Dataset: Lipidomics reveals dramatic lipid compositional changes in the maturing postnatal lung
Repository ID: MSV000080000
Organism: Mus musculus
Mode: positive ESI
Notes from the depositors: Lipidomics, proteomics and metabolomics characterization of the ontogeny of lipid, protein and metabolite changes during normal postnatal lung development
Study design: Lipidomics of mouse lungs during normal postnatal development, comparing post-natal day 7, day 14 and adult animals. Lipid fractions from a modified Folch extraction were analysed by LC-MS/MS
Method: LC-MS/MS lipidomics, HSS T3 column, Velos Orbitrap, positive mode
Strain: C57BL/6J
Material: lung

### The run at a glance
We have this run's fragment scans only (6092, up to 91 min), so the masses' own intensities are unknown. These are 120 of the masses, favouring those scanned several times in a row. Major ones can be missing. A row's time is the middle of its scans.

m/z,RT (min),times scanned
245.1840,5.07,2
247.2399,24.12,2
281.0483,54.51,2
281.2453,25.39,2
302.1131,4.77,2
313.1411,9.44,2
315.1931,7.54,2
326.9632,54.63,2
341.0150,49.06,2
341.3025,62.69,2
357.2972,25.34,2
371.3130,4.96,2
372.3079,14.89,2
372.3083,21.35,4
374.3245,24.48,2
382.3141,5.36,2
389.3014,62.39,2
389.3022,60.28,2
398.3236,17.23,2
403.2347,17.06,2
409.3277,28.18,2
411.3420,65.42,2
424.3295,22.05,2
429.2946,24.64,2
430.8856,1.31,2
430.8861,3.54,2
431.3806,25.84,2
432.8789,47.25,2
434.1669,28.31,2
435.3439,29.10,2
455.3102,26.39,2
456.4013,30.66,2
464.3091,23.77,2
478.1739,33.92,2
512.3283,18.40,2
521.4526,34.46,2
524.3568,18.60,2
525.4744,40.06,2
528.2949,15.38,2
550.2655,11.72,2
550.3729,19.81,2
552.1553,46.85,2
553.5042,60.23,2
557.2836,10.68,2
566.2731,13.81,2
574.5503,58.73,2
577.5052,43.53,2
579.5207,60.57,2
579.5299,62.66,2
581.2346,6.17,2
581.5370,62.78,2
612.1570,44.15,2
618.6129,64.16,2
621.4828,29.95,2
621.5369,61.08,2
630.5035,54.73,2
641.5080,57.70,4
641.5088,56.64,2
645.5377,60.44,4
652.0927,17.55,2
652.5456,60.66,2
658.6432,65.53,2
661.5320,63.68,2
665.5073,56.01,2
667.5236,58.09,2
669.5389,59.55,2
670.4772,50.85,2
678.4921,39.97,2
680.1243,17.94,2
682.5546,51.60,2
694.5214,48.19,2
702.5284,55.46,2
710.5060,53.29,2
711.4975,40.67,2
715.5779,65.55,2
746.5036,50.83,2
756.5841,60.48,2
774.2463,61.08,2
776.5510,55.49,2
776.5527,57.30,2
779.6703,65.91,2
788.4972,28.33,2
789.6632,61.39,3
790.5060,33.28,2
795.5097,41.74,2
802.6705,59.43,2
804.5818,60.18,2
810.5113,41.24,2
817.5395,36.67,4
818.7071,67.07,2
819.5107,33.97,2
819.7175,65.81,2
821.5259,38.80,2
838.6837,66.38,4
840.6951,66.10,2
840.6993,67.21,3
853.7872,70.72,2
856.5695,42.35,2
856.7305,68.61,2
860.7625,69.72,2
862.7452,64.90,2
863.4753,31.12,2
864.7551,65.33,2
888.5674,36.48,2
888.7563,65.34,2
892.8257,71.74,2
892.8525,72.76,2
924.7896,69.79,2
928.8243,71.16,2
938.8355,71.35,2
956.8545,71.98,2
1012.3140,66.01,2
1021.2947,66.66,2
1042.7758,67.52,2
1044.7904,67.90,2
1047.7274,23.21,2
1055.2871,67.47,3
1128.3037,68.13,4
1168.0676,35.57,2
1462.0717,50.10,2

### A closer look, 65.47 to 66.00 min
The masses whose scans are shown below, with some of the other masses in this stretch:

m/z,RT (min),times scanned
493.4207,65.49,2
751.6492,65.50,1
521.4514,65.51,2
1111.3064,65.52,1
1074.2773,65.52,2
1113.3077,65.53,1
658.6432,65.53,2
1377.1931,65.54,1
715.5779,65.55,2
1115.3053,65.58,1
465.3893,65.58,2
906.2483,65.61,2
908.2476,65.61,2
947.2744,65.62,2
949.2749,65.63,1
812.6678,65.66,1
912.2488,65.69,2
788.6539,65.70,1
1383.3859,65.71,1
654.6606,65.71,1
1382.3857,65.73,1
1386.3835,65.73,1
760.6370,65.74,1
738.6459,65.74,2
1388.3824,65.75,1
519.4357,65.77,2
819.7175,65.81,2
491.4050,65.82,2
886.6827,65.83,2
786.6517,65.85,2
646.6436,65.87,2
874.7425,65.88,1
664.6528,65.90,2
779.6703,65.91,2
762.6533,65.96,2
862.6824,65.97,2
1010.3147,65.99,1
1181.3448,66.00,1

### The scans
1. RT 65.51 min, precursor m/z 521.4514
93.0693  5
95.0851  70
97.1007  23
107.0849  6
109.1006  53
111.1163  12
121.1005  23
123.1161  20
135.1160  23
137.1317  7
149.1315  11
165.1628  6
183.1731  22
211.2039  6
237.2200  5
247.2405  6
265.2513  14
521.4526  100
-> Ion formula C33H61O4+; adduct and structure open. (p = 1.00).
Fragment ions: 93.0693 C7H9+ | 95.0851 C7H11+ | 97.1007 C7H13+ | 107.0849 C8H11+ | 109.1006 C8H13+ | 111.1163 C8H15+ | 121.1005 C9H13+ | 123.1161 C9H15+ | 135.1160 C10H15+ | 137.1317 C10H17+ | 149.1315 C11H17+ | 165.1628 C12H21+ | 183.1731 C12H23O+ | 211.2039 C14H27O+ | 237.2200 C16H29O+ | 247.2405 C18H31+ | 265.2513 C18H33O+ | 521.4526 C33H61O4+ (precursor)

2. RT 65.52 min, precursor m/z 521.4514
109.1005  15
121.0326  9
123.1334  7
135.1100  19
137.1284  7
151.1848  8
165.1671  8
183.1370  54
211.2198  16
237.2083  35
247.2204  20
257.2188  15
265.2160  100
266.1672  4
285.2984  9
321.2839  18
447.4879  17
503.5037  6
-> Best ion formula, uncertain: C33H61O4+.

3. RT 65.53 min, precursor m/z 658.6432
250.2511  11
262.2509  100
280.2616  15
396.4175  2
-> Ion formula C44H84NO2+; adduct and structure open. (p = 0.99).
Fragment ions: 250.2511 C17H32N+ | 262.2509 C18H32N+ | 280.2616 C18H34NO+

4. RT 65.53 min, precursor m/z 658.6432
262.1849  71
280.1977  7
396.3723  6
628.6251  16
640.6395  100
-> Ion formula C44H84NO2+; adduct and structure open. This scan alone may not settle the call.

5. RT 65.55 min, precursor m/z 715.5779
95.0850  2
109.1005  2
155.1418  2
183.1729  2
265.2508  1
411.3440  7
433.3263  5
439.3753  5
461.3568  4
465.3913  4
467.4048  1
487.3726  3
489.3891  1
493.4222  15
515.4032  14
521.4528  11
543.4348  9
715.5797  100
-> C43H80NaO6+; most likely C43H80O6 as [M+Na]+. No structure assigned. (p = 0.98).
Fragment ions: 95.0850 C7H11+ | 109.1005 C8H13+ | 155.1418 C10H19O+ | 183.1729 C12H23O+ | 265.2508 C18H33O+ | 433.3263 C25H46NaO4+ | 461.3568 C27H50NaO4+ | 465.3913 C29H53O4+ | 487.3726 C29H52NaO4+ | 515.4032 C31H56NaO4+ | 543.4348 C33H60NaO4+ | 715.5797 C43H80NaO6+ (precursor)

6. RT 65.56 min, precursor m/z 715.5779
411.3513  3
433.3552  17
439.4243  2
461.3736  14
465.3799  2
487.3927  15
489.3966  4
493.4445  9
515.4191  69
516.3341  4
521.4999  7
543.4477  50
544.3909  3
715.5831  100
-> Ion formula C43H80NaO6+; adduct and structure open. This scan alone may not settle the call. Some main peaks are unassigned, so the spectrum may be mixed.

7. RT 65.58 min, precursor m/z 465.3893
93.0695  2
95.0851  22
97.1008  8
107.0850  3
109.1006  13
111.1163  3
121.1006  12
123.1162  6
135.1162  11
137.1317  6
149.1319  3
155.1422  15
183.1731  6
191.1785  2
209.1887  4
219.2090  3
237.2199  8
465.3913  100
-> Ion formula C29H53O4+; adduct and structure open. (p = 0.96).
Fragment ions: 93.0695 C7H9+ | 95.0851 C7H11+ | 97.1008 C7H13+ | 107.0850 C8H11+ | 109.1006 C8H13+ | 111.1163 C8H15+ | 121.1006 C9H13+ | 123.1162 C9H15+ | 135.1162 C10H15+ | 137.1317 C10H17+ | 149.1319 C11H17+ | 155.1422 C10H19O+ | 183.1731 C12H23O+ | 191.1785 C14H23+ | 209.1887 C14H25O+ | 219.2090 C16H27+ | 237.2199 C16H29O+ | 465.3913 C29H53O4+ (precursor)

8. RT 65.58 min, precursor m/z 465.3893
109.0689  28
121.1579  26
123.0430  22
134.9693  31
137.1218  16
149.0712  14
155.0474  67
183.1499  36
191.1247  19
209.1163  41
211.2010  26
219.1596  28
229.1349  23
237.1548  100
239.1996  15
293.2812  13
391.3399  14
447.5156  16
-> Ion formula C29H53O4+; adduct and structure open. This scan alone may not settle the call. Some main peaks are unassigned, so the spectrum may be mixed.

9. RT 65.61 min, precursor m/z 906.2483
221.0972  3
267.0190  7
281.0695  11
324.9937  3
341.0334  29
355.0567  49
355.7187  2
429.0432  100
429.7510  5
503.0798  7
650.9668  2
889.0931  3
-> Reads as siloxane background ion. This scan alone may not settle the call. (p = 0.93)

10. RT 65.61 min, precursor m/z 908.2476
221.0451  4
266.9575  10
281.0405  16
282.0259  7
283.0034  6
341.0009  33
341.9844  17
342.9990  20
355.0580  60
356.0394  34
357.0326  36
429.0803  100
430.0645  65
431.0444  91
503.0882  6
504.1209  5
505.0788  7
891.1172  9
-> Reads as siloxane background ion. This scan alone may not settle the call. (p = 0.93)

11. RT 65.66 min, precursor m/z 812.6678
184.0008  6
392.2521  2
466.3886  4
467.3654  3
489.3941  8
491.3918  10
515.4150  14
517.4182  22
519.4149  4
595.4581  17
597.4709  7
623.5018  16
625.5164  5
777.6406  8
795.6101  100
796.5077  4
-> Best ion formula, uncertain: C51H90NO6+. Some main peaks are unassigned, so the spectrum may be mixed.

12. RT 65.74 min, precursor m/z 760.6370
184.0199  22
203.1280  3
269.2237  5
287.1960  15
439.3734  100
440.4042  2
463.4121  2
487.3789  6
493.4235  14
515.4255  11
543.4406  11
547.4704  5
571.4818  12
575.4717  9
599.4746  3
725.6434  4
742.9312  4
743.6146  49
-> triacylglycerol; TG 44:4; C47H82O6; [M+NH4]+.
Fragment ions: 269.2237 C20H29+ | 493.4235 C31H57O4+ | 515.4255 C30H59O6+ | 547.4704 C35H63O4+ | 743.6146 C47H83O6+

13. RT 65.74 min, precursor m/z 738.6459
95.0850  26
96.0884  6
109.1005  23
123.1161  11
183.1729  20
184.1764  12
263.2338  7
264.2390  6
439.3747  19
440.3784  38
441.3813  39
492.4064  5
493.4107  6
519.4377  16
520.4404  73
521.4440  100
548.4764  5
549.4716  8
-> Low-mass fragments fit 123.1161 C9H15+, 109.1005 C8H13+, 95.0850 C7H11+. No confident formula. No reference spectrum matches.

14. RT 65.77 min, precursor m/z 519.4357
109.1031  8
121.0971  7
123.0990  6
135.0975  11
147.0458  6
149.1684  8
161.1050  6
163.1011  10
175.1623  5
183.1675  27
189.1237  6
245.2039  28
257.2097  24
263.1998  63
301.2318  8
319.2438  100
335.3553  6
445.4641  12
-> Ion formula C33H59O4+; adduct and structure open. This scan alone may not settle the call. Some main peaks are unassigned, so the spectrum may be mixed.

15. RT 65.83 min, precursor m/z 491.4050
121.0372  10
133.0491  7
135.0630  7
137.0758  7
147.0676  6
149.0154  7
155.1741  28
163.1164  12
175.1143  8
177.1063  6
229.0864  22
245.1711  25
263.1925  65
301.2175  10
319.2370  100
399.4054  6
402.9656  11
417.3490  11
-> Ion formula C31H55O4+; adduct and structure open. This scan alone may not settle the call. Some main peaks are unassigned, so the spectrum may be mixed.

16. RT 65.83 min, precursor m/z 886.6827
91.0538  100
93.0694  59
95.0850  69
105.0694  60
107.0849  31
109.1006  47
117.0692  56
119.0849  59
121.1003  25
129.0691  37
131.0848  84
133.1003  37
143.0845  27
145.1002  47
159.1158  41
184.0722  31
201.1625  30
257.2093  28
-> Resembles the [M+NH4]+ spectrum of TG 58:11 (m/z 942.7545); the precursor differs by -C4H8. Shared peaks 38, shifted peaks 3. So [M+NH4]+ of C57H88O6. Most simply C4H8 fewer (shorter chain), position undetermined.
Fragment ions: 91.0538 C7H7+ | 93.0694 C7H9+ | 95.0850 C7H11+ | 105.0694 C8H9+ | 107.0849 C8H11+ | 109.1006 C8H13+ | 117.0692 C9H9+ | 119.0849 C9H11+ | 121.1003 C9H13+ | 129.0691 C10H9+ | 131.0848 C10H11+ | 133.1003 C10H13+ | 143.0845 C11H11+ | 145.1002 C11H13+ | 159.1158 C12H15+ | 201.1625 C15H21+

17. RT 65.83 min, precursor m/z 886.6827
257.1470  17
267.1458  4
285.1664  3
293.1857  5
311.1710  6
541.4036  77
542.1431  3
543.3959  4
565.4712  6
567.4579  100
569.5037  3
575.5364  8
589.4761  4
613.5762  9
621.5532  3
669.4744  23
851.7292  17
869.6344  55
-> Ion formula C57H92NO6+; adduct and structure open. This scan alone may not settle the call.

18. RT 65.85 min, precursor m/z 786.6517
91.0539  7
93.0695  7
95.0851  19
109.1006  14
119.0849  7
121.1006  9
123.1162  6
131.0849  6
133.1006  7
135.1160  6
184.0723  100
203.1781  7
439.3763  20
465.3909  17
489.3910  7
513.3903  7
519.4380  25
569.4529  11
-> triacylglycerol; TG 46:5; C49H84O6; [M+NH4]+.
Fragment ions: 91.0539 C7H7+ | 93.0695 C7H9+ | 95.0851 C7H11+ | 109.1006 C8H13+ | 119.0849 C9H11+ | 121.1006 C9H13+ | 123.1162 C9H15+ | 131.0849 C10H11+ | 133.1006 C10H13+ | 135.1160 C10H15+ | 203.1781 C15H23+ | 439.3763 C27H51O4+ | 465.3909 C29H53O4+ | 489.3910 C31H53O4+ | 513.3903 C33H53O4+ | 519.4380 C33H59O4+ | 569.4529 C37H61O4+

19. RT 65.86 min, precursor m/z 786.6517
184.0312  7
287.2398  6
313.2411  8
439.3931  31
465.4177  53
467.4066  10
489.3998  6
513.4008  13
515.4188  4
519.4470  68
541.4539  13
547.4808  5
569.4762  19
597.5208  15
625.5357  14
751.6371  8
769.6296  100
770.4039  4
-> Best ion formula, uncertain: C49H88NO6+. (p = 0.58).
Fragment ions: 467.4066 C29H55O4+ | 569.4762 C34H65O6+ | 597.5208 C40H69O3+ | 625.5357 C38H73O6+ | 769.6296 C49H85O6+

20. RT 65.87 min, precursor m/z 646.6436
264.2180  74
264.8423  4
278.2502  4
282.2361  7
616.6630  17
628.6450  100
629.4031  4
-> Ion formula C43H84NO2+; adduct and structure open. This scan alone may not settle the call.

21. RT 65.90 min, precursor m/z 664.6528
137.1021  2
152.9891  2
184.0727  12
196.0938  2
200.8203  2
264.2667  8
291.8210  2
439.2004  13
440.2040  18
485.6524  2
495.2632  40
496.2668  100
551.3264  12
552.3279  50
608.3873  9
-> Best ion formula, uncertain: C43H86NO3+. Some main peaks are unassigned, so the spectrum may be mixed.

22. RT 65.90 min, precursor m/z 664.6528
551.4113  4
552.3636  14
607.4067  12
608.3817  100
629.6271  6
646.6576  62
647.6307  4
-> Best ion formula, uncertain: C43H86NO3+. This scan alone may not settle the call. Some main peaks are unassigned, so the spectrum may be mixed.

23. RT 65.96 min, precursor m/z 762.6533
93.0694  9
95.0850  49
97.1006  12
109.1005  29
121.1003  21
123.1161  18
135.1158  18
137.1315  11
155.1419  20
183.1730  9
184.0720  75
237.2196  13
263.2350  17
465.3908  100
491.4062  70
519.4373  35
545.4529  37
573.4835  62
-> Level 3: TG 44:3 | C47H84O6 | [M+NH4]+.
Fragment ions: 93.0694 C7H9+ | 95.0850 C7H11+ | 97.1006 C7H13+ | 109.1005 C8H13+ | 121.1003 C9H13+ | 123.1161 C9H15+ | 135.1158 C10H15+ | 137.1315 C10H17+ | 155.1419 C10H19O+ | 183.1730 C12H23O+ | 237.2196 C16H29O+ | 263.2350 C18H31O+ | 465.3908 C29H53O4+ | 491.4062 C31H55O4+ | 519.4373 C33H59O4+ | 545.4529 C35H61O4+ | 573.4835 C37H65O4+

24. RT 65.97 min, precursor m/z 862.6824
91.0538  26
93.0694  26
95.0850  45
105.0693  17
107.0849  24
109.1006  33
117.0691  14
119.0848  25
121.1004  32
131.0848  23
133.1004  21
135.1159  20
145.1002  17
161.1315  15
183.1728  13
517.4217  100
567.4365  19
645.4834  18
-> [M+NH4]+ of TG 52:9, C55H88O6 (rule-based lipid annotation).
Fragment ions: 91.0538 C7H7+ | 93.0694 C7H9+ | 95.0850 C7H11+ | 105.0693 C8H9+ | 107.0849 C8H11+ | 109.1006 C8H13+ | 117.0691 C9H9+ | 119.0848 C9H11+ | 121.1004 C9H13+ | 131.0848 C10H11+ | 133.1004 C10H13+ | 135.1159 C10H15+ | 145.1002 C11H13+ | 161.1315 C12H17+ | 183.1728 C12H23O+ | 517.4217 C33H57O4+ | 567.4365 C37H59O4+ | 645.4834 C43H65O4+

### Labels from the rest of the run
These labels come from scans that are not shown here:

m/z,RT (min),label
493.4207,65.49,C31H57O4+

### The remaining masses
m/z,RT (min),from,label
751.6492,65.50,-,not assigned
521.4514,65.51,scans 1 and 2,C33H61O4+
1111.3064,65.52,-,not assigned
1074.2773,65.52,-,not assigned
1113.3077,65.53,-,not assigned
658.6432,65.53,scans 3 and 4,C44H84NO2+
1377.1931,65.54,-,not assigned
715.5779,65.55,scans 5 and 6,probably C43H80O6 [M+Na]+
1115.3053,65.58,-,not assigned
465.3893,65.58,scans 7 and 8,C29H53O4+
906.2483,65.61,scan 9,probably a siloxane background ion
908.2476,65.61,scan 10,probably a siloxane background ion
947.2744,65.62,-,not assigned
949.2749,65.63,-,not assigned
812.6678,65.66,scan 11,tentatively C51H90NO6+ (the spectrum may be mixed)
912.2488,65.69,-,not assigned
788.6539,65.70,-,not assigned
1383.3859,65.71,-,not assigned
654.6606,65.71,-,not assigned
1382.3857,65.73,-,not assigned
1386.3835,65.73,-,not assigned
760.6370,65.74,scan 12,"TG 44:4, C47H82O6 [M+NH4]+"
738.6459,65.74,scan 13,not assigned
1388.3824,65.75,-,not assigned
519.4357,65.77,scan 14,probably C33H59O4+ (the spectrum may be mixed)
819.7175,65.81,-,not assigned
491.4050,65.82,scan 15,probably C31H55O4+ (the spectrum may be mixed)
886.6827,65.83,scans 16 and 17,probably C57H88O6 [M+NH4]+
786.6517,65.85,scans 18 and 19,"TG 46:5, C49H84O6 [M+NH4]+"
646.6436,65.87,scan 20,probably C43H84NO2+
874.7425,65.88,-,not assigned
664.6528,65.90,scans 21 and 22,tentatively C43H86NO3+ (the spectrum may be mixed)
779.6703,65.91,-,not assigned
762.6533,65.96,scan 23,"TG 44:3, C47H84O6 [M+NH4]+"
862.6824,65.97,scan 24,"TG 52:9, C55H88O6 [M+NH4]+"
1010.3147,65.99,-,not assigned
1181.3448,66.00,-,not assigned